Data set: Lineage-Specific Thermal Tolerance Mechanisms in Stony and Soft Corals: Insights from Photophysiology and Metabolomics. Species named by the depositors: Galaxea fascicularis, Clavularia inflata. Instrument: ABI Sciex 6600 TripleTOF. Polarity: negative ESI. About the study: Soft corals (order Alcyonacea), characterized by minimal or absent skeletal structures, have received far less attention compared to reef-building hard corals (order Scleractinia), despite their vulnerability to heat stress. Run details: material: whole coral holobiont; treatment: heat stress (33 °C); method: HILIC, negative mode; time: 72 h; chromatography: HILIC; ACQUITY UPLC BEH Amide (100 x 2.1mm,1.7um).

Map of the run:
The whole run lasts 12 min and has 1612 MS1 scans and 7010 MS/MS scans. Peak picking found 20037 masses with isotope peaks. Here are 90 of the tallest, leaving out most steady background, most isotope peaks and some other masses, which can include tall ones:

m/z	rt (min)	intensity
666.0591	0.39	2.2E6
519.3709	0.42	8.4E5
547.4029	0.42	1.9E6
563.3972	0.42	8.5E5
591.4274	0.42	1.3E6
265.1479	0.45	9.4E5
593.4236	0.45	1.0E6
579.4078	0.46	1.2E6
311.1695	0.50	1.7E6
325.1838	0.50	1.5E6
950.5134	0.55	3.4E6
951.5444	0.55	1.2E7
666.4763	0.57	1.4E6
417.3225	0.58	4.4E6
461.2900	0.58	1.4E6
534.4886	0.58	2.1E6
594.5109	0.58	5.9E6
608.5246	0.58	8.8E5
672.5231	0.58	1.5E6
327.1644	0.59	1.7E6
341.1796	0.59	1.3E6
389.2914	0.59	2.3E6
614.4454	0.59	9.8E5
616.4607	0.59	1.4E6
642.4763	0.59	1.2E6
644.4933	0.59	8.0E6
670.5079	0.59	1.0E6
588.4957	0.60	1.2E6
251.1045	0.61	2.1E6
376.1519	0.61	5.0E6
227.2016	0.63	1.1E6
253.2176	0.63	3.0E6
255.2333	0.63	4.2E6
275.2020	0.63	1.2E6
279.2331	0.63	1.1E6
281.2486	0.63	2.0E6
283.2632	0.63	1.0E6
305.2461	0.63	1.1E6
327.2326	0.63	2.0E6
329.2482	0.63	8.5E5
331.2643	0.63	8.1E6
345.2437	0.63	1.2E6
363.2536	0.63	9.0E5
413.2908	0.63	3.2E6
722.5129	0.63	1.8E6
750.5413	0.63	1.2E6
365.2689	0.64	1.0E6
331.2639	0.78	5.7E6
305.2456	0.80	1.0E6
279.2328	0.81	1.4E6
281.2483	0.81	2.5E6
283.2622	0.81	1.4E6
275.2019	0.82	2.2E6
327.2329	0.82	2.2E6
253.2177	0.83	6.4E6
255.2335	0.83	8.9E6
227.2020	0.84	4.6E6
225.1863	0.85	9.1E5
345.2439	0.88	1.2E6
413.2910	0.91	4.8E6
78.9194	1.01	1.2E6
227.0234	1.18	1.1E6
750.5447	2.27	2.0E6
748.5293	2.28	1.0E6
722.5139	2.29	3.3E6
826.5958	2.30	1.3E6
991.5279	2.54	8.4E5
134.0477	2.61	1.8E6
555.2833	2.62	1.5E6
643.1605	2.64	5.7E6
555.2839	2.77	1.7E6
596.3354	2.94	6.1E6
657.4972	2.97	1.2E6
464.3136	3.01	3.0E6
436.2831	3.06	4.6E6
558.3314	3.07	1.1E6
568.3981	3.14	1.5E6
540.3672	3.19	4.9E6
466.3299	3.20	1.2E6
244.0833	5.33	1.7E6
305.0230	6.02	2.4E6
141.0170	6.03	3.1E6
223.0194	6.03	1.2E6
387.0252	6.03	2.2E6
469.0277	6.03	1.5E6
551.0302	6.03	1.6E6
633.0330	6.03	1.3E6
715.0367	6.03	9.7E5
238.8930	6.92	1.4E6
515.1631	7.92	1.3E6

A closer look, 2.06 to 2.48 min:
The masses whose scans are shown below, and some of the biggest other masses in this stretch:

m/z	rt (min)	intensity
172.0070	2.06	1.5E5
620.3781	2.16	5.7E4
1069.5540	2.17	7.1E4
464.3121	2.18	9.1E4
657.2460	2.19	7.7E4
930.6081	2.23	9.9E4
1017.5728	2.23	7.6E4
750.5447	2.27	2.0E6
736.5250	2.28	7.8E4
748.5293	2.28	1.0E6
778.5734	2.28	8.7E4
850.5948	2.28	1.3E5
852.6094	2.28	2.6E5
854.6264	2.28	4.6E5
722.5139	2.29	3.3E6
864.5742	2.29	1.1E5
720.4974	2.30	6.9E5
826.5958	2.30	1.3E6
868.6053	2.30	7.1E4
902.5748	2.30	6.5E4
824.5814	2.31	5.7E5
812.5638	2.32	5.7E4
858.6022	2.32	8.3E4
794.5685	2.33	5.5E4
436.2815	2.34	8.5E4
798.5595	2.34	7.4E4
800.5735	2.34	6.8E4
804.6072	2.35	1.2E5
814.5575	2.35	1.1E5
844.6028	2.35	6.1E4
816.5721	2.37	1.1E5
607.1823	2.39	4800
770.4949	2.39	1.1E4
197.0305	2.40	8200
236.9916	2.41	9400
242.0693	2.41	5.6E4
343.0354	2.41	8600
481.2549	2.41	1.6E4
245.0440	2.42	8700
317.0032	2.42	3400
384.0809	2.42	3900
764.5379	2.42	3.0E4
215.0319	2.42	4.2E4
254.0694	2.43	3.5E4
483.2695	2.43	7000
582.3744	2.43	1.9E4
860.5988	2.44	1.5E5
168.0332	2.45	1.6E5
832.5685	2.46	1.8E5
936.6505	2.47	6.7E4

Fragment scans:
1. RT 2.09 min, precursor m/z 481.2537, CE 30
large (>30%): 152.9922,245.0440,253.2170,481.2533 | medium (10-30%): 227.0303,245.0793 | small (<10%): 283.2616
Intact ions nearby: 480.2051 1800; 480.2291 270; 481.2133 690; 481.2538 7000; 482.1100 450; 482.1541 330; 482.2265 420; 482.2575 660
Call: The ion is C22H42O9P-.
Assigned peaks:
- 245.0793 = C7H18O7P-
- 253.2170 = C16H29O2-
- 481.2533 = precursor

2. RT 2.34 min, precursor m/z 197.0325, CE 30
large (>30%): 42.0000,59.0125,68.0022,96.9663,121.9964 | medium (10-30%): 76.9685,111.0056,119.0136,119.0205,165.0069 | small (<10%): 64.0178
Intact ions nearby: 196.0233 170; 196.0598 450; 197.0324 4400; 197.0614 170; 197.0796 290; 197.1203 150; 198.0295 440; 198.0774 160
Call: Tentative composition C6H5N4O4-. This scan alone may not settle the call. Some main peaks are unassigned, so the spectrum may be mixed.

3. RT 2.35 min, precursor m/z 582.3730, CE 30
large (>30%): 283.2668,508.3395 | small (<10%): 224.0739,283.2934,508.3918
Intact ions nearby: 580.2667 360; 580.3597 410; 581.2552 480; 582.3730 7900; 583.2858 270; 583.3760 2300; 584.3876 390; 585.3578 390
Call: Probably LPC 18:0, C26H54NO7P, as [M+CH3COO]-.
Assigned peaks:
- 508.3395 = C25H51NO7P- (loss of C3H6O2)

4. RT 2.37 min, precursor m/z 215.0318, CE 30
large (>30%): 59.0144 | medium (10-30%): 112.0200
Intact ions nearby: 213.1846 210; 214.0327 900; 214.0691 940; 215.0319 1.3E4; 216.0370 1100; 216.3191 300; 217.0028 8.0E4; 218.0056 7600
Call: Tentative composition C10H8NaO4-. Another ion of the same compound would help confirm this.
Assigned peaks:
- 59.0144 = C2H3O2- (loss of C8H5NaO2)

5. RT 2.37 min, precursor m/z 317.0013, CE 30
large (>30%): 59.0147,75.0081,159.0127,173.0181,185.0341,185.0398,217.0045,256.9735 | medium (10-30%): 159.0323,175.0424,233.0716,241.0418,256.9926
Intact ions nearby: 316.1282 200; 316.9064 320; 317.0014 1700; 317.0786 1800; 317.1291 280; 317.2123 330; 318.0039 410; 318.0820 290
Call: Candidate ion formulas, none certain: C9H9N4O5S2- 0.66. If right, neutral C9H10N4O5S2, [M-H]-. Assuming C9H9N4O5S2-: fragment formulas: 217.0045 C5H5N4O4S-, 185.0398 C7H9N2O2S-, 159.0127 C6H7O3S-, 75.0081 C2H3O3-, 59.0147 C2H3O2-. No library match. The spectrum may be mixed.

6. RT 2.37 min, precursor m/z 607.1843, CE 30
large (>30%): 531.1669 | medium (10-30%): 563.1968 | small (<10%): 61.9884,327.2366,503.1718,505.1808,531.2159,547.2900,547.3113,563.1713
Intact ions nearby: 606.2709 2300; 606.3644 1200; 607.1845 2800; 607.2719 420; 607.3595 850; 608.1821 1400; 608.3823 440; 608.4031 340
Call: Mass differences fit CO2 to 563.1968. No formula scored well. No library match.

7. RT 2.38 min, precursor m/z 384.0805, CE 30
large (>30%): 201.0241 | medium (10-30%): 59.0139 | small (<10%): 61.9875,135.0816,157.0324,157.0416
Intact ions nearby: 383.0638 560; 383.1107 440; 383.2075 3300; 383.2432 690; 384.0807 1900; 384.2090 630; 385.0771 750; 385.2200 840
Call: Fragments with one fitting formula: 59.0139 C2H3O2-. Candidate ion formulas, none certain: C18H17ClF2NO4- 0.13. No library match.

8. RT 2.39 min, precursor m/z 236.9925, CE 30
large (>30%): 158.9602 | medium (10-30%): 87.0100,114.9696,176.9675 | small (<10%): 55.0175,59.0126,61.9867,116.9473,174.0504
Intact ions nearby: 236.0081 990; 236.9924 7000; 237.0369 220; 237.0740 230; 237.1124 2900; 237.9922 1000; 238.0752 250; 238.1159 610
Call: Likely inorganic or metal-containing ion.

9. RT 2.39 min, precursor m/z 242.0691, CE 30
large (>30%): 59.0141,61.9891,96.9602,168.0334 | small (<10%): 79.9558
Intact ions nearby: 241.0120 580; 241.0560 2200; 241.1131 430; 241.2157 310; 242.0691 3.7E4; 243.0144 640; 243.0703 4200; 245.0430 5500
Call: Tentative composition C7H16NO6S-. Another ion of the same compound would help confirm this.
Assigned peaks:
- 59.0141 = C2H3O2- (loss of C5H13NO4S)
- 96.9602 = HO4S- (loss of C7H15NO2)
- 168.0334 = C4H10NO4S- (loss of C3H6O2)

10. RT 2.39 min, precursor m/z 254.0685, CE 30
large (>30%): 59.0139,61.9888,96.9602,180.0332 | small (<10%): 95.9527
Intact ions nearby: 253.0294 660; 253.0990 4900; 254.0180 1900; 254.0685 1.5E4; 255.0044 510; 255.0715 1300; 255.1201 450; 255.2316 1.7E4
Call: Candidate ion formulas, none certain: C8H16NO6S- 0.59. Assuming C8H16NO6S-: assigned ions: 180.0332 C5H10NO4S-, 96.9602 HO4S-, 59.0139 C2H3O2-. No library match.

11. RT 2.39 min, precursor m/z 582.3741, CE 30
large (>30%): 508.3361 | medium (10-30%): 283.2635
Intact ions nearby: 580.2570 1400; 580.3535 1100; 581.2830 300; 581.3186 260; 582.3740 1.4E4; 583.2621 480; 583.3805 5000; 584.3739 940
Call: Tentative composition C28H57NO9P-. This scan alone may not settle the call.

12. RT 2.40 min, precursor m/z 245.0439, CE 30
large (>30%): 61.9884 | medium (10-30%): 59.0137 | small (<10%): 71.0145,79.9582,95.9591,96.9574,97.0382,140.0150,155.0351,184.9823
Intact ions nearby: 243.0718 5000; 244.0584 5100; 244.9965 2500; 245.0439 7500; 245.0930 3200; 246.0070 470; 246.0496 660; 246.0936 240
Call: This mass peaks at the same time as that of scan 1, which has this ion among its fragments, so it may be a piece broken off in the ion source. From this scan alone: Fragments with one fitting formula: 59.0137 C2H3O2-. Candidate ion formulas, none certain: C7H10N4O4P- 0.25. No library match.

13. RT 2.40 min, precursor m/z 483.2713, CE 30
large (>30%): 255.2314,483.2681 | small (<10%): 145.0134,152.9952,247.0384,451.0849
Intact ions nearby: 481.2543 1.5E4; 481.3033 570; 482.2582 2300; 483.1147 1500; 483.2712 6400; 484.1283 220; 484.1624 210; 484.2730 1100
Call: A weak lead: LPG 16:0, C22H45O9P, [M-H]-.
Assigned peaks:
- 152.9952 = C3H6O5P-
- 255.2314 = C16H31O2-
- 483.2681 = precursor

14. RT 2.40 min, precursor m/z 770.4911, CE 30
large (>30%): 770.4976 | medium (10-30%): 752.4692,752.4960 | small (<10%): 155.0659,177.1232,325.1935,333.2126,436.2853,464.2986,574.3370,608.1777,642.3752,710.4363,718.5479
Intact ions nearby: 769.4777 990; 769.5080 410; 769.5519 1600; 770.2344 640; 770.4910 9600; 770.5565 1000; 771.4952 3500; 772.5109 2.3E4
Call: Tentative composition C41H73NO10P-. This scan alone may not settle the call.

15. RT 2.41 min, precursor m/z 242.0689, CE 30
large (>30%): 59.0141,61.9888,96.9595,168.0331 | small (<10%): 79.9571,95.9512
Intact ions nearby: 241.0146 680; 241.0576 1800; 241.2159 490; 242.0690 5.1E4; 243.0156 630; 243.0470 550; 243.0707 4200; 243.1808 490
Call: Candidate ion formulas, none certain: C7H16NO6S- 0.70. Assuming C7H16NO6S-: assigned product ions: 168.0331 C4H10NO4S-, 96.9595 HO4S-, 59.0141 C2H3O2-. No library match.

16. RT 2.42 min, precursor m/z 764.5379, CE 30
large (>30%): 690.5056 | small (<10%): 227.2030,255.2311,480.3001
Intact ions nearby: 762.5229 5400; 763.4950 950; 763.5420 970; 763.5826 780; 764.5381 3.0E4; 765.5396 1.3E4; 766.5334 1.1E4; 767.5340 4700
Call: Lipid PC 30:0 (C38H76NO8P, [M+CH3COO]-); chains and positions are not fixed.
Assigned peaks:
- 690.5056 = C37H73NO8P- (loss of C3H6O2)

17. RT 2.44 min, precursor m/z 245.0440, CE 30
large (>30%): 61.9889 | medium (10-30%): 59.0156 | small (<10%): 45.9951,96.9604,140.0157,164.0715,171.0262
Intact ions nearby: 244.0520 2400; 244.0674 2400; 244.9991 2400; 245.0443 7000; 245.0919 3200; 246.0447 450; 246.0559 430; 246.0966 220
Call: This mass peaks at the same time as that of scan 1, whose fragments include this mass, so it may be a piece formed before the scan. From this scan alone: Candidate ion formulas, none certain: C5H13N2O7S- 0.15. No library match.

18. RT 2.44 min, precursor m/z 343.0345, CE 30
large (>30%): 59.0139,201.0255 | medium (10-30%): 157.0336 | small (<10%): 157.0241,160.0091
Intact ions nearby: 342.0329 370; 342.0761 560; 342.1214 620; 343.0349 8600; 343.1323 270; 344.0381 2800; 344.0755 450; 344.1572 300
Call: Fragments with one fitting formula: 59.0139 C2H3O2-. No formula scored well. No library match.

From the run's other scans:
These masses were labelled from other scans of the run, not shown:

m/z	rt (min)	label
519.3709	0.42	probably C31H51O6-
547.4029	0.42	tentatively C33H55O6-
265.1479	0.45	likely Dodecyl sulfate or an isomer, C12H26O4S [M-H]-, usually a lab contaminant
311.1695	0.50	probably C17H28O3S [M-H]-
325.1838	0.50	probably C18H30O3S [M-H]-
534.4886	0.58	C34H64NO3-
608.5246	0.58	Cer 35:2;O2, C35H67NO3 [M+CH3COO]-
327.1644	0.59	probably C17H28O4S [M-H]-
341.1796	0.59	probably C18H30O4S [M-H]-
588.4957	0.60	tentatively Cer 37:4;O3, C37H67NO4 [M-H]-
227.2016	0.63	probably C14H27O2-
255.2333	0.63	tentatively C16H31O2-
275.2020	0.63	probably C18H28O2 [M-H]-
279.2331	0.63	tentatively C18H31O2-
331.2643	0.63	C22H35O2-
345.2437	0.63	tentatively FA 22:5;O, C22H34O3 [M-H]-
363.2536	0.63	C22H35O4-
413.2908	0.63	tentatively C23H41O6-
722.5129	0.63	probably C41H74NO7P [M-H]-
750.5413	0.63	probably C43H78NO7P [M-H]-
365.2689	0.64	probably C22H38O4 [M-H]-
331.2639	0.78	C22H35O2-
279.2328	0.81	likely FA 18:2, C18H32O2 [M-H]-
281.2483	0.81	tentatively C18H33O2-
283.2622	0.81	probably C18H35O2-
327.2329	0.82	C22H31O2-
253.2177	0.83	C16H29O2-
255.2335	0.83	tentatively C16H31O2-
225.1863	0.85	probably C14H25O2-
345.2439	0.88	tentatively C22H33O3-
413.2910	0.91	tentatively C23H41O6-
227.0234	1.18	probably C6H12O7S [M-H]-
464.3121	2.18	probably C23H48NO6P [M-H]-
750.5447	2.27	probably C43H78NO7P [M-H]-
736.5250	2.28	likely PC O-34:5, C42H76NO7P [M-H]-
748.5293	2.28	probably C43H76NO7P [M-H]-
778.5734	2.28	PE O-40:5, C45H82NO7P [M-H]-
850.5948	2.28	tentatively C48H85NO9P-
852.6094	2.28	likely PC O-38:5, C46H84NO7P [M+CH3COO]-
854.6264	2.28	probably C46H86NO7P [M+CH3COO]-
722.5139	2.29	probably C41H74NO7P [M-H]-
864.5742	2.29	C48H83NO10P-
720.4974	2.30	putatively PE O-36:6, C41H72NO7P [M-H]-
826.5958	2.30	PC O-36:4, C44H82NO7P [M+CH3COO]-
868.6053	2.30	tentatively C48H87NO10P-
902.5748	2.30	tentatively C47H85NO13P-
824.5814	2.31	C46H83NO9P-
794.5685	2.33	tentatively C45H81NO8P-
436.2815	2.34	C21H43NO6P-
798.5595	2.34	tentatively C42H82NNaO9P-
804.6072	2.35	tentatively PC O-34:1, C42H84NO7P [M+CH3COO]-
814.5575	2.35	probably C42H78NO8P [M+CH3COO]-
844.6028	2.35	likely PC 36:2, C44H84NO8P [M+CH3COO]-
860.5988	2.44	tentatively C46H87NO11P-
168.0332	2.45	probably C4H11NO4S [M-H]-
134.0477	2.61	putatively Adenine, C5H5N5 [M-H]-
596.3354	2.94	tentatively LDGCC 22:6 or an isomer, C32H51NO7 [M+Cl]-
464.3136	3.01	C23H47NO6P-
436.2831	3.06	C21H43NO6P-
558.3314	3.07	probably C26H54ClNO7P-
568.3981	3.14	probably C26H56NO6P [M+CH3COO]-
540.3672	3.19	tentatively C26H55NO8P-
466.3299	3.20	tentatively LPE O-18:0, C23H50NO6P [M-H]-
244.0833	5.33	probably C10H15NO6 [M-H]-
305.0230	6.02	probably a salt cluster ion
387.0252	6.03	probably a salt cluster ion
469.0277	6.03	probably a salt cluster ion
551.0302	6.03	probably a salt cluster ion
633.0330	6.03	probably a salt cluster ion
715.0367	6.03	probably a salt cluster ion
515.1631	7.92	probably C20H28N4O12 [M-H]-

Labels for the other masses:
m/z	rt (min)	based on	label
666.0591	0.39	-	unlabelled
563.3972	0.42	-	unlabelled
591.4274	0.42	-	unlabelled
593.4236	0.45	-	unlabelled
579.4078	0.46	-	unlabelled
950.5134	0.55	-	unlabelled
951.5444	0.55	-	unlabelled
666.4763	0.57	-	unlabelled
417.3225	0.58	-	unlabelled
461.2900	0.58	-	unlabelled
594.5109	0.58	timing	probably [M+HCOO]- of the molecule that gives 608.5246 (Cer 35:2;O2)
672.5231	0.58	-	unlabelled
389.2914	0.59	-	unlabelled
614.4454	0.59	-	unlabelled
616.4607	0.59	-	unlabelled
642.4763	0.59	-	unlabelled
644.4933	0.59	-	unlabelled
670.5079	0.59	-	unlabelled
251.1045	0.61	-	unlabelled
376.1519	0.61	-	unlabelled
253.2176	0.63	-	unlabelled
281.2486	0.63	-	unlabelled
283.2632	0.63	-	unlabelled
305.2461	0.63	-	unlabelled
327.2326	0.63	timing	probably [M-H-H2O]- of the molecule that gives 345.2437 (tentatively FA 22:5;O)
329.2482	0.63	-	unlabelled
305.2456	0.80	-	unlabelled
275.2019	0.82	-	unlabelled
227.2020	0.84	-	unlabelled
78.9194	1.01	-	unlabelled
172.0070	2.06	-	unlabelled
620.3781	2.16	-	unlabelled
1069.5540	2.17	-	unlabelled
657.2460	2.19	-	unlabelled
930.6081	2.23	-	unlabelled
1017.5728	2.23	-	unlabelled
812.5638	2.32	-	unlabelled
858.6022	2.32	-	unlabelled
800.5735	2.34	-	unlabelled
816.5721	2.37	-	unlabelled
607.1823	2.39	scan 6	unlabelled
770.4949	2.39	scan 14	tentatively C41H73NO10P-
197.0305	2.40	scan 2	tentatively C6H5N4O4- (the spectrum may be mixed)
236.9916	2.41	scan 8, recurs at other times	probably an inorganic or metal-containing ion (perhaps background, or a peak's tail)
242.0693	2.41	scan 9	tentatively C7H16NO6S-
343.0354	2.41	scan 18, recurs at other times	unlabelled (perhaps background, or a peak's tail)
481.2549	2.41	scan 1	C22H42O9P-
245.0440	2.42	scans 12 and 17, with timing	probably an in-source fragment of the molecule that gives 481.2549 (C22H42O9P-)
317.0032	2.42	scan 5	unlabelled
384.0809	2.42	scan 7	unlabelled
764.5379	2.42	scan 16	PC 30:0, C38H76NO8P [M+CH3COO]-
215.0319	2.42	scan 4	tentatively C10H8NaO4-
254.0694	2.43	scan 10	unlabelled
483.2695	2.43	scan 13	tentatively LPG 16:0, C22H45O9P [M-H]-
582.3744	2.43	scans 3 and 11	likely LPC 18:0, C26H54NO7P [M+CH3COO]-
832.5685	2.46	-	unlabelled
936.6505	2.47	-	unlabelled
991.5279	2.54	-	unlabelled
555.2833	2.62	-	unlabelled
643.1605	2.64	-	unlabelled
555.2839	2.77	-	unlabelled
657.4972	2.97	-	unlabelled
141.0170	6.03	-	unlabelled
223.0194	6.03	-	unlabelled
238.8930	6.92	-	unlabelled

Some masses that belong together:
- At 0.58 min, 2 masses probably come from one molecule, Cer 35:2;O2 (C35H67NO3): 608.5246 [M+CH3COO]- and 594.5109 [M+HCOO]-.
- At 0.63 min, 2 masses probably come from one molecule, tentatively FA 22:5;O (C22H34O3): 345.2437 [M-H]- and 327.2326 [M-H-H2O]-.